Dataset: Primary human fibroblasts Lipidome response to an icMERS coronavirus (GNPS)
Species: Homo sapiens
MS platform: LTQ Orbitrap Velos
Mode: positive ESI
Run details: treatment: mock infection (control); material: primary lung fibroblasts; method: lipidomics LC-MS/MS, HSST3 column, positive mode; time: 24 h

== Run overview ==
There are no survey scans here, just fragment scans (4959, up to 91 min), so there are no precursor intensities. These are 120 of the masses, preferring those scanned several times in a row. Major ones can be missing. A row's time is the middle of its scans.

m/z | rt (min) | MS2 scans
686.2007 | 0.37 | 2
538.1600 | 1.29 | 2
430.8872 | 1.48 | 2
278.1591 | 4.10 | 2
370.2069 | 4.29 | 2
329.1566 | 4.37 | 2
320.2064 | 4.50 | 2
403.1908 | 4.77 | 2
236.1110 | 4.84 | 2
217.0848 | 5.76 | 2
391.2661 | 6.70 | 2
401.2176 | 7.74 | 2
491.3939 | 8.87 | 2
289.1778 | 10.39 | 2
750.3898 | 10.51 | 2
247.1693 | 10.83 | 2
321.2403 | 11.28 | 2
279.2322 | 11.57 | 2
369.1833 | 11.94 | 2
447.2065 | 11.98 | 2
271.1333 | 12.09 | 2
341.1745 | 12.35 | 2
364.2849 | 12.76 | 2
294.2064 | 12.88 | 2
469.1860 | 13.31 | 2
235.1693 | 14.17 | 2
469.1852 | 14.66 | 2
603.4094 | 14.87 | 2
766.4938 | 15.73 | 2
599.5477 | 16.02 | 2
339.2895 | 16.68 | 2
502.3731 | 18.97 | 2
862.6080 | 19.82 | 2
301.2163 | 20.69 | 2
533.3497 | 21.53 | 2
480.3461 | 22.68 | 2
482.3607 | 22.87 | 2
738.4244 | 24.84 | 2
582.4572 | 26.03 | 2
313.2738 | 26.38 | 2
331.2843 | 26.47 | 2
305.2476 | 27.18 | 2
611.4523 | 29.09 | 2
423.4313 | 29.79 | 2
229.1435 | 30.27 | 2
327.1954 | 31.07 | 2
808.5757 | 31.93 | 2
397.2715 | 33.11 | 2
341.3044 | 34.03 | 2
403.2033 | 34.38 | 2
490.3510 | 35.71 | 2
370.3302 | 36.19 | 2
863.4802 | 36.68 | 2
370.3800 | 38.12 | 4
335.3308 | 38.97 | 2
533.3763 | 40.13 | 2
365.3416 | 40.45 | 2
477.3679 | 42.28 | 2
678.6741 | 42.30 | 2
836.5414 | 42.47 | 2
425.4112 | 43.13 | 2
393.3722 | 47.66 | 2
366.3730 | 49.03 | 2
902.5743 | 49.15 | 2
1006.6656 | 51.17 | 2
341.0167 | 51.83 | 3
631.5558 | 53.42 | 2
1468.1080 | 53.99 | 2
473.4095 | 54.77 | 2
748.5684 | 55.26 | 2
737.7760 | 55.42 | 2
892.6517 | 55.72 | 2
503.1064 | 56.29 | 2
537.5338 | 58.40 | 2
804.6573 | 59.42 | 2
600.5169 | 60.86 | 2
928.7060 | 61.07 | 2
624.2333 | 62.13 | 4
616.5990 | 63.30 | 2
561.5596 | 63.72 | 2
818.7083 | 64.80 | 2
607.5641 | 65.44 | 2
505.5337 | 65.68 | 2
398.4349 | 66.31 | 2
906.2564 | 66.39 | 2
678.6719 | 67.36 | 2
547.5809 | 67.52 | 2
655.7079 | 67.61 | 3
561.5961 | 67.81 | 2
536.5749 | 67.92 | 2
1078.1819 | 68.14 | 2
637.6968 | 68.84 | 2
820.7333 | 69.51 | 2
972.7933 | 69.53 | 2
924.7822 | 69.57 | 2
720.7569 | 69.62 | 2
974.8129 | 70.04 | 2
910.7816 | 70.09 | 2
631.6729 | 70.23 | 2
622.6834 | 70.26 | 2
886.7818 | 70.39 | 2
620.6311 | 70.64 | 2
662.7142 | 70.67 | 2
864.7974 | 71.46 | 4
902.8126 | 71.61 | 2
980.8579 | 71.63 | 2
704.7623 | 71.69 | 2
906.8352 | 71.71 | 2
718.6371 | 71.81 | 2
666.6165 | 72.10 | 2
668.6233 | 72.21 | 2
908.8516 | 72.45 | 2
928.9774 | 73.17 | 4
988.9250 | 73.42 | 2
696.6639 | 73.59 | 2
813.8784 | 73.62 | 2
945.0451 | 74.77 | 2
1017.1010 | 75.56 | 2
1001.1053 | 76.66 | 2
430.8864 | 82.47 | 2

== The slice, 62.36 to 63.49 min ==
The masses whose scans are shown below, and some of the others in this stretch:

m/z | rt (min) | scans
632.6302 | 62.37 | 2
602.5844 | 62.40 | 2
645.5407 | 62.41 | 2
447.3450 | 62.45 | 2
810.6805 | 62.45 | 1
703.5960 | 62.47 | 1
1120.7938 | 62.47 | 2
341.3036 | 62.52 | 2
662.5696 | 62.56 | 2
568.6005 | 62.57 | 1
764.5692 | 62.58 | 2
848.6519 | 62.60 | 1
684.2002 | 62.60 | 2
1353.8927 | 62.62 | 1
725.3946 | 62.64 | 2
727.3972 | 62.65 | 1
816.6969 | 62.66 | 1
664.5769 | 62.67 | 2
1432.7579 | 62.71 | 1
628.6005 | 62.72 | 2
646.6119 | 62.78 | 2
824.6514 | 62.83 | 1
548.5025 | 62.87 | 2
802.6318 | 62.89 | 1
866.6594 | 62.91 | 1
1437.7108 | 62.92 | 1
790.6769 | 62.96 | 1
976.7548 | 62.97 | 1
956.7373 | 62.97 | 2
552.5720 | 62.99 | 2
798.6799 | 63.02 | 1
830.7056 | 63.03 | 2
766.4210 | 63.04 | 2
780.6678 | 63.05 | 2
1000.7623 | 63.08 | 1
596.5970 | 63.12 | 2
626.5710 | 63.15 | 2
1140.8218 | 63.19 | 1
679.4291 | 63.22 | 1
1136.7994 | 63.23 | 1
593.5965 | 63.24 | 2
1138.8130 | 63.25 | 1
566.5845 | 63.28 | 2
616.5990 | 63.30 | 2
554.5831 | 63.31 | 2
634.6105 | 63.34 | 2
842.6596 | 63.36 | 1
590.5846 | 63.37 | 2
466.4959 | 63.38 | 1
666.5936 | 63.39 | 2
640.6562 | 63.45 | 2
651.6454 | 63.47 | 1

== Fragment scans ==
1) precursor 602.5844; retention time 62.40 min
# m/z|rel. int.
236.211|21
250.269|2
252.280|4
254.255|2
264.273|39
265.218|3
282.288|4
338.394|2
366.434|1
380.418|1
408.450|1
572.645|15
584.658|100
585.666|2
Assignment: Ion formula C40H76NO2+; adduct and structure open. This scan alone may not settle the call. Much of the strong signal is not assigned to this ion.

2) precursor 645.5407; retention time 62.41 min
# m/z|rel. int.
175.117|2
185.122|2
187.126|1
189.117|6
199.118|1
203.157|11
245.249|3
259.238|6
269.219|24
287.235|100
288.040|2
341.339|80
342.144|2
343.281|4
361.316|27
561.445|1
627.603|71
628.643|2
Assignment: Ion C41H73O5+, likely [M+H]+ of C41H72O5; structure open. Class: Glycerolipids. This scan alone may not settle the call.
Peak formulas, by exact mass: 287.235 = C20H31O+; 341.339 = C22H45O2+

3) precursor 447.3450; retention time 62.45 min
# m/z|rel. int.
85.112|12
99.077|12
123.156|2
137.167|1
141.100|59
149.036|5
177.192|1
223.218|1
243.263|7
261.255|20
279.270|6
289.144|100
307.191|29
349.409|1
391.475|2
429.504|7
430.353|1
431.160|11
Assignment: Ion formula C28H47O4+; adduct and structure open. This scan alone may not settle the call. Much of the strong signal is not assigned to this ion.

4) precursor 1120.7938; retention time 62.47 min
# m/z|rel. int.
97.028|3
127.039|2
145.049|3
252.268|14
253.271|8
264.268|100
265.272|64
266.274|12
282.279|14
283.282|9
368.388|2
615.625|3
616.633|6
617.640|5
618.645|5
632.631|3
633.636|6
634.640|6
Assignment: Best ion formula, uncertain: C60H112NO17+. What was isolated is the M+2 isotope of that ion.

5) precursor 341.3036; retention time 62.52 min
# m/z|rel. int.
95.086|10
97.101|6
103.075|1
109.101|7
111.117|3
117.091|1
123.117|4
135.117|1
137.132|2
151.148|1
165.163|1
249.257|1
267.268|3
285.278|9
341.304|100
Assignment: Ion C21H41O3+, likely [M+H]+ of C21H40O3; structure open.
Peak formulas, by exact mass: 95.086 = C7H11+; 97.101 = C7H13+; 103.075 = C5H11O2+; 109.101 = C8H13+; 111.117 = C8H15+; 117.091 = C6H13O2+; 123.117 = C9H15+; 135.117 = C10H15+; 137.132 = C10H17+; 151.148 = C11H19+; 165.163 = C12H21+; 249.257 = C18H33+ loss of C3H8O3; 267.268 = C18H35O+ loss of C3H6O2; 285.278 = C18H37O2+ loss of C3H4O; 341.304 = C21H41O3+ precursor

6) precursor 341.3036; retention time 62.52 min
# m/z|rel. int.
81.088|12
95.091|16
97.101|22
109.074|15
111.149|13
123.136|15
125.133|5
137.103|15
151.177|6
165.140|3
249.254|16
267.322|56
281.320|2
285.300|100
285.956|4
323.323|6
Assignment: Best ion formula, uncertain: C21H41O3+. This scan alone may not settle the call.

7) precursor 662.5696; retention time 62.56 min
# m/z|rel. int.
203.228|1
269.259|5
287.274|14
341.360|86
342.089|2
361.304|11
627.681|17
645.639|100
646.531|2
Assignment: Ion formula C41H76NO5+; adduct and structure open. This scan alone may not settle the call. Much of the strong signal is not assigned to this ion.

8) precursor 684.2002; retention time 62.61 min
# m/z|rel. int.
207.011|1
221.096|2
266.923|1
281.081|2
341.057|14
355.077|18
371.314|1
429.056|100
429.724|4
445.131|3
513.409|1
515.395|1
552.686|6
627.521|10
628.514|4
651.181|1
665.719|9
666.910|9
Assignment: Likely siloxane background ion. This scan alone may not settle the call.

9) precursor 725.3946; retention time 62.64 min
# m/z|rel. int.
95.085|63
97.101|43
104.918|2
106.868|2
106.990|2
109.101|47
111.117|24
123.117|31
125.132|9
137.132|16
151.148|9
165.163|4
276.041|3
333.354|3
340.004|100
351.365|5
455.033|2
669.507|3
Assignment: Fragments with one fitting formula: 125.132 C9H17+, 111.117 C8H15+, 97.101 C7H13+.

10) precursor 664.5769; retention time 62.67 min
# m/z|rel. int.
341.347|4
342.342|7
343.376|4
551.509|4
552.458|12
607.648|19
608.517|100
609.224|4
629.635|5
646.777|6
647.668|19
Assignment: Likely inorganic or metal-containing ion. This scan alone may not settle the call.

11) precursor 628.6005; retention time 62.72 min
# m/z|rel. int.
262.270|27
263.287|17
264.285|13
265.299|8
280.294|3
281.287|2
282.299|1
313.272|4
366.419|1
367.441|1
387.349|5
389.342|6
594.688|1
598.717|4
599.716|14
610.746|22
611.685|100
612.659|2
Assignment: Ion formula C42H78NO2+; adduct and structure open. This scan alone may not settle the call. Much of the strong signal is not assigned to this ion.

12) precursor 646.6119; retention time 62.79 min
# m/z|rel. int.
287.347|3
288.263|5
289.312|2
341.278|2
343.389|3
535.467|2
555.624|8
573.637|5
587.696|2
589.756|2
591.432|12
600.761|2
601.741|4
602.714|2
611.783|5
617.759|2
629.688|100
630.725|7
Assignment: Best ion formula, uncertain: C42H80NO3+. This scan alone may not settle the call. Much of the strong signal is not assigned to this ion.

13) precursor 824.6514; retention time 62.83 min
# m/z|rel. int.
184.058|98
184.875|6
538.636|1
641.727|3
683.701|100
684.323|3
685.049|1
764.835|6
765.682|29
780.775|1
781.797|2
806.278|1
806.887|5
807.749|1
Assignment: Best ion formula, uncertain: C48H91NO7P+. This scan alone may not settle the call.

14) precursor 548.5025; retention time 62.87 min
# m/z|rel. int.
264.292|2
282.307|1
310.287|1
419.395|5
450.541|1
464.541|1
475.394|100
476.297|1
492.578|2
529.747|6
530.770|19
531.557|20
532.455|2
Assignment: Best ion formula, uncertain: C35H66NO3+. This scan alone may not settle the call. Much of the strong signal is not assigned to this ion.

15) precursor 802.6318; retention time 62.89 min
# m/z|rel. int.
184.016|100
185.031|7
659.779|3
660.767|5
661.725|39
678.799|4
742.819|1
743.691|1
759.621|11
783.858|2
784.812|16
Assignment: Ion C45H89NO8P+, likely [M+H]+ of C45H88NO8P; structure open. Class: Glycerophospholipids. This scan alone may not settle the call.
Peak formulas, by exact mass: 184.016 = C7H7NO3P+; 759.621 = C44H88O7P+ loss of HNCO

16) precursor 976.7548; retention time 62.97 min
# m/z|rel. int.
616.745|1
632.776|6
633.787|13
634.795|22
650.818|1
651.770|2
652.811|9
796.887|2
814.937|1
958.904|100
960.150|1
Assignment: Best ion formula, uncertain: C54H104NO13+. What was isolated is the M+2 isotope of that ion.

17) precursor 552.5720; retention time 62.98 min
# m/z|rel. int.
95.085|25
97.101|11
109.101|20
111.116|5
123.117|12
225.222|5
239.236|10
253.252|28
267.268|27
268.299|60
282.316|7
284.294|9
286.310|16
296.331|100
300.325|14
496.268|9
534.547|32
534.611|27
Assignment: Ion C36H74NO2+, likely [M+H]+ of C36H73NO2; structure open.
Peak formulas, by exact mass: 95.085 = C7H11+; 97.101 = C7H13+; 109.101 = C8H13+; 111.116 = C8H15+; 123.117 = C9H15+; 225.222 = C15H29O+; 239.236 = C16H31O+; 253.252 = C17H33O+; 267.268 = C18H35O+; 268.299 = C18H38N+; 282.316 = C19H40N+; 284.294 = C18H38NO+; 286.310 = C18H40NO+; 296.331 = C20H42N+; 300.325 = C19H42NO+
Candidates for C36H73NO2 [M+H]+, with the chance of each: N-(1-hydroxyoctadecan-2-yl)octadecanamide, CCCCCCCCCCCCCCCCCC(=O)NC(CO)CCCCCCCCCCCCCCCC: 0.06; N-hydroxy-N-octadecyloctadecanamide, CCCCCCCCCCCCCCCCCCN(O)C(=O)CCCCCCCCCCCCCCCCC: 0.05; not listed: 0.89

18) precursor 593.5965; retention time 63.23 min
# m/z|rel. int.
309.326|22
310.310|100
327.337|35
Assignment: [M+H]+ of C38H76N2O2; a weak lead is CCCCCCCCCCCCCCCCCC(=O)NCCNC(=O)CCCCCCCCCCCCCCCCC or something close to it. Class: Fatty Acyls.
Peak formulas, by exact mass: 309.326 = C20H41N2+; 310.310 = C20H40NO+; 327.337 = C20H43N2O+
Candidates for C38H76N2O2 [M+H]+, with the chance of each: CCCCCCCCCCCCCCCCCC(=O)NCCNC(=O)CCCCCCCCCCCCCCCCC: 0.44; not listed: 0.56

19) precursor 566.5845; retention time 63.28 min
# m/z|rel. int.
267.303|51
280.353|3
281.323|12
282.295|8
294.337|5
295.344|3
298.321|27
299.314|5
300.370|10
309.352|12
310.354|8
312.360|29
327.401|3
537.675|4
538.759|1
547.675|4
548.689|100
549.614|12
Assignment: Ion formula C37H76NO2+; adduct and structure open. This scan alone may not settle the call.

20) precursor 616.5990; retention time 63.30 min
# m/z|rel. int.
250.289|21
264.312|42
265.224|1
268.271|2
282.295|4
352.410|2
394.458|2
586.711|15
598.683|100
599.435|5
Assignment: Ion formula C41H78NO2+; adduct and structure open. This scan alone may not settle the call. Much of the strong signal is not assigned to this ion.

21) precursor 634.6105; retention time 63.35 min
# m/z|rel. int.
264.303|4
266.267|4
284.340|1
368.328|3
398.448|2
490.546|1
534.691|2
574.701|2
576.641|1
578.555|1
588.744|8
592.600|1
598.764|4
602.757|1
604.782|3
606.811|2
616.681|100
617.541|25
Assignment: Ion formula C41H80NO3+; adduct and structure open. This scan alone may not settle the call.

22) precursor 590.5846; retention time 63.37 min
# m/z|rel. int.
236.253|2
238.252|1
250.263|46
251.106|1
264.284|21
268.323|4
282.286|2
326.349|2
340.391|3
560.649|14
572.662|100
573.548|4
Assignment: Ion formula C39H76NO2+; adduct and structure open. This scan alone may not settle the call. Much of the strong signal is not assigned to this ion.

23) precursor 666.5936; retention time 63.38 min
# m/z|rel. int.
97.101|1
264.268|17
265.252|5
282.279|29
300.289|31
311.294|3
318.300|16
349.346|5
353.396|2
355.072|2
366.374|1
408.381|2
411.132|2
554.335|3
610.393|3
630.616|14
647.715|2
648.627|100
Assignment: Best ion formula, uncertain: C41H80NO5+.

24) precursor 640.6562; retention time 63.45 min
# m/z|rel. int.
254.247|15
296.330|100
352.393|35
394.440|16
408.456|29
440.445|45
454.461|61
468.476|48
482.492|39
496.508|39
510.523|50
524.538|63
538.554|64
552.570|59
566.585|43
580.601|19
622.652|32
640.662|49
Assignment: Candidate ion formulas, none certain: C41H86NO3+, score 0.23.

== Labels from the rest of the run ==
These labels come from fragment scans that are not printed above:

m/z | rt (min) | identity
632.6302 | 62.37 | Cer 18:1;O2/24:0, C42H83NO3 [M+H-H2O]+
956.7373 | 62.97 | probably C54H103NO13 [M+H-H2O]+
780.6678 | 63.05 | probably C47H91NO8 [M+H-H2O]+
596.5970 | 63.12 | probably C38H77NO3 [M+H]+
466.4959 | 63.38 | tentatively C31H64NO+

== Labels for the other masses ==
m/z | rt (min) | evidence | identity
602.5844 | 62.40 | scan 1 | probably C40H76NO2+ (the spectrum may be mixed)
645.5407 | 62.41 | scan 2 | probably C41H72O5 [M+H]+
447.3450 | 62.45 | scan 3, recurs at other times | probably C28H47O4+ (the spectrum may be mixed) (perhaps background, or a peak's tail)
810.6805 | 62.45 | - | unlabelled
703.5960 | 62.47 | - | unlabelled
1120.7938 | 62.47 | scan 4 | perhaps an isotope peak of C60H112NO17+
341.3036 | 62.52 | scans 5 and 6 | probably C21H40O3 [M+H]+
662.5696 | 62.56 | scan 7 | probably C41H76NO5+ (the spectrum may be mixed)
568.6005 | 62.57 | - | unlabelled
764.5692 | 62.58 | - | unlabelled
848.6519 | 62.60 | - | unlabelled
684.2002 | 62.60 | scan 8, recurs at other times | probably a siloxane background ion (perhaps background, or a peak's tail)
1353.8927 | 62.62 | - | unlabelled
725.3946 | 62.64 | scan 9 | unlabelled
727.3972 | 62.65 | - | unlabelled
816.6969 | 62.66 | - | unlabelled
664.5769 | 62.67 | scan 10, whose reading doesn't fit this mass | unlabelled
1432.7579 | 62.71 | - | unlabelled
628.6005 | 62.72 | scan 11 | probably C42H78NO2+ (the spectrum may be mixed)
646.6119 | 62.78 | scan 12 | tentatively C42H80NO3+ (the spectrum may be mixed)
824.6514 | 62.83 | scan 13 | tentatively C48H91NO7P+
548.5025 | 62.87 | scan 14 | tentatively C35H66NO3+ (the spectrum may be mixed)
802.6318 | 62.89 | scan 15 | probably C45H88NO8P [M+H]+
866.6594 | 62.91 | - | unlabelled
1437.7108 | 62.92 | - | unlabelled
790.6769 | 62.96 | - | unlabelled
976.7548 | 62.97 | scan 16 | perhaps an isotope peak of C54H104NO13+
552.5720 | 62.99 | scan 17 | probably C36H73NO2 [M+H]+
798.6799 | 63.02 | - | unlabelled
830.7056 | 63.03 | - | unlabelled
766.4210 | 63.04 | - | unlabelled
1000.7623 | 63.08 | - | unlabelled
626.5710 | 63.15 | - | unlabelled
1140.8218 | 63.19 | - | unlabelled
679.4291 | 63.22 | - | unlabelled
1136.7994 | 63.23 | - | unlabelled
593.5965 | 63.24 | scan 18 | tentatively CCCCCCCCCCCCCCCCCC(=O)NCCNC(=O)CCCCCCCCCCCCCCCCC or an isomer, C38H76N2O2 [M+H]+, usually a lab contaminant
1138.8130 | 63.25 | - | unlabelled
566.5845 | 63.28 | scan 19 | probably C37H76NO2+
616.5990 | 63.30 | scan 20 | probably C41H78NO2+ (the spectrum may be mixed)
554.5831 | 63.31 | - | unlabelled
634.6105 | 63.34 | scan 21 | probably C41H80NO3+
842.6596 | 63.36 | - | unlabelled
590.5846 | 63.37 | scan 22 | probably C39H76NO2+ (the spectrum may be mixed)
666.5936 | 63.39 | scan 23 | tentatively C41H80NO5+
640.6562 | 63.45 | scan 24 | unlabelled
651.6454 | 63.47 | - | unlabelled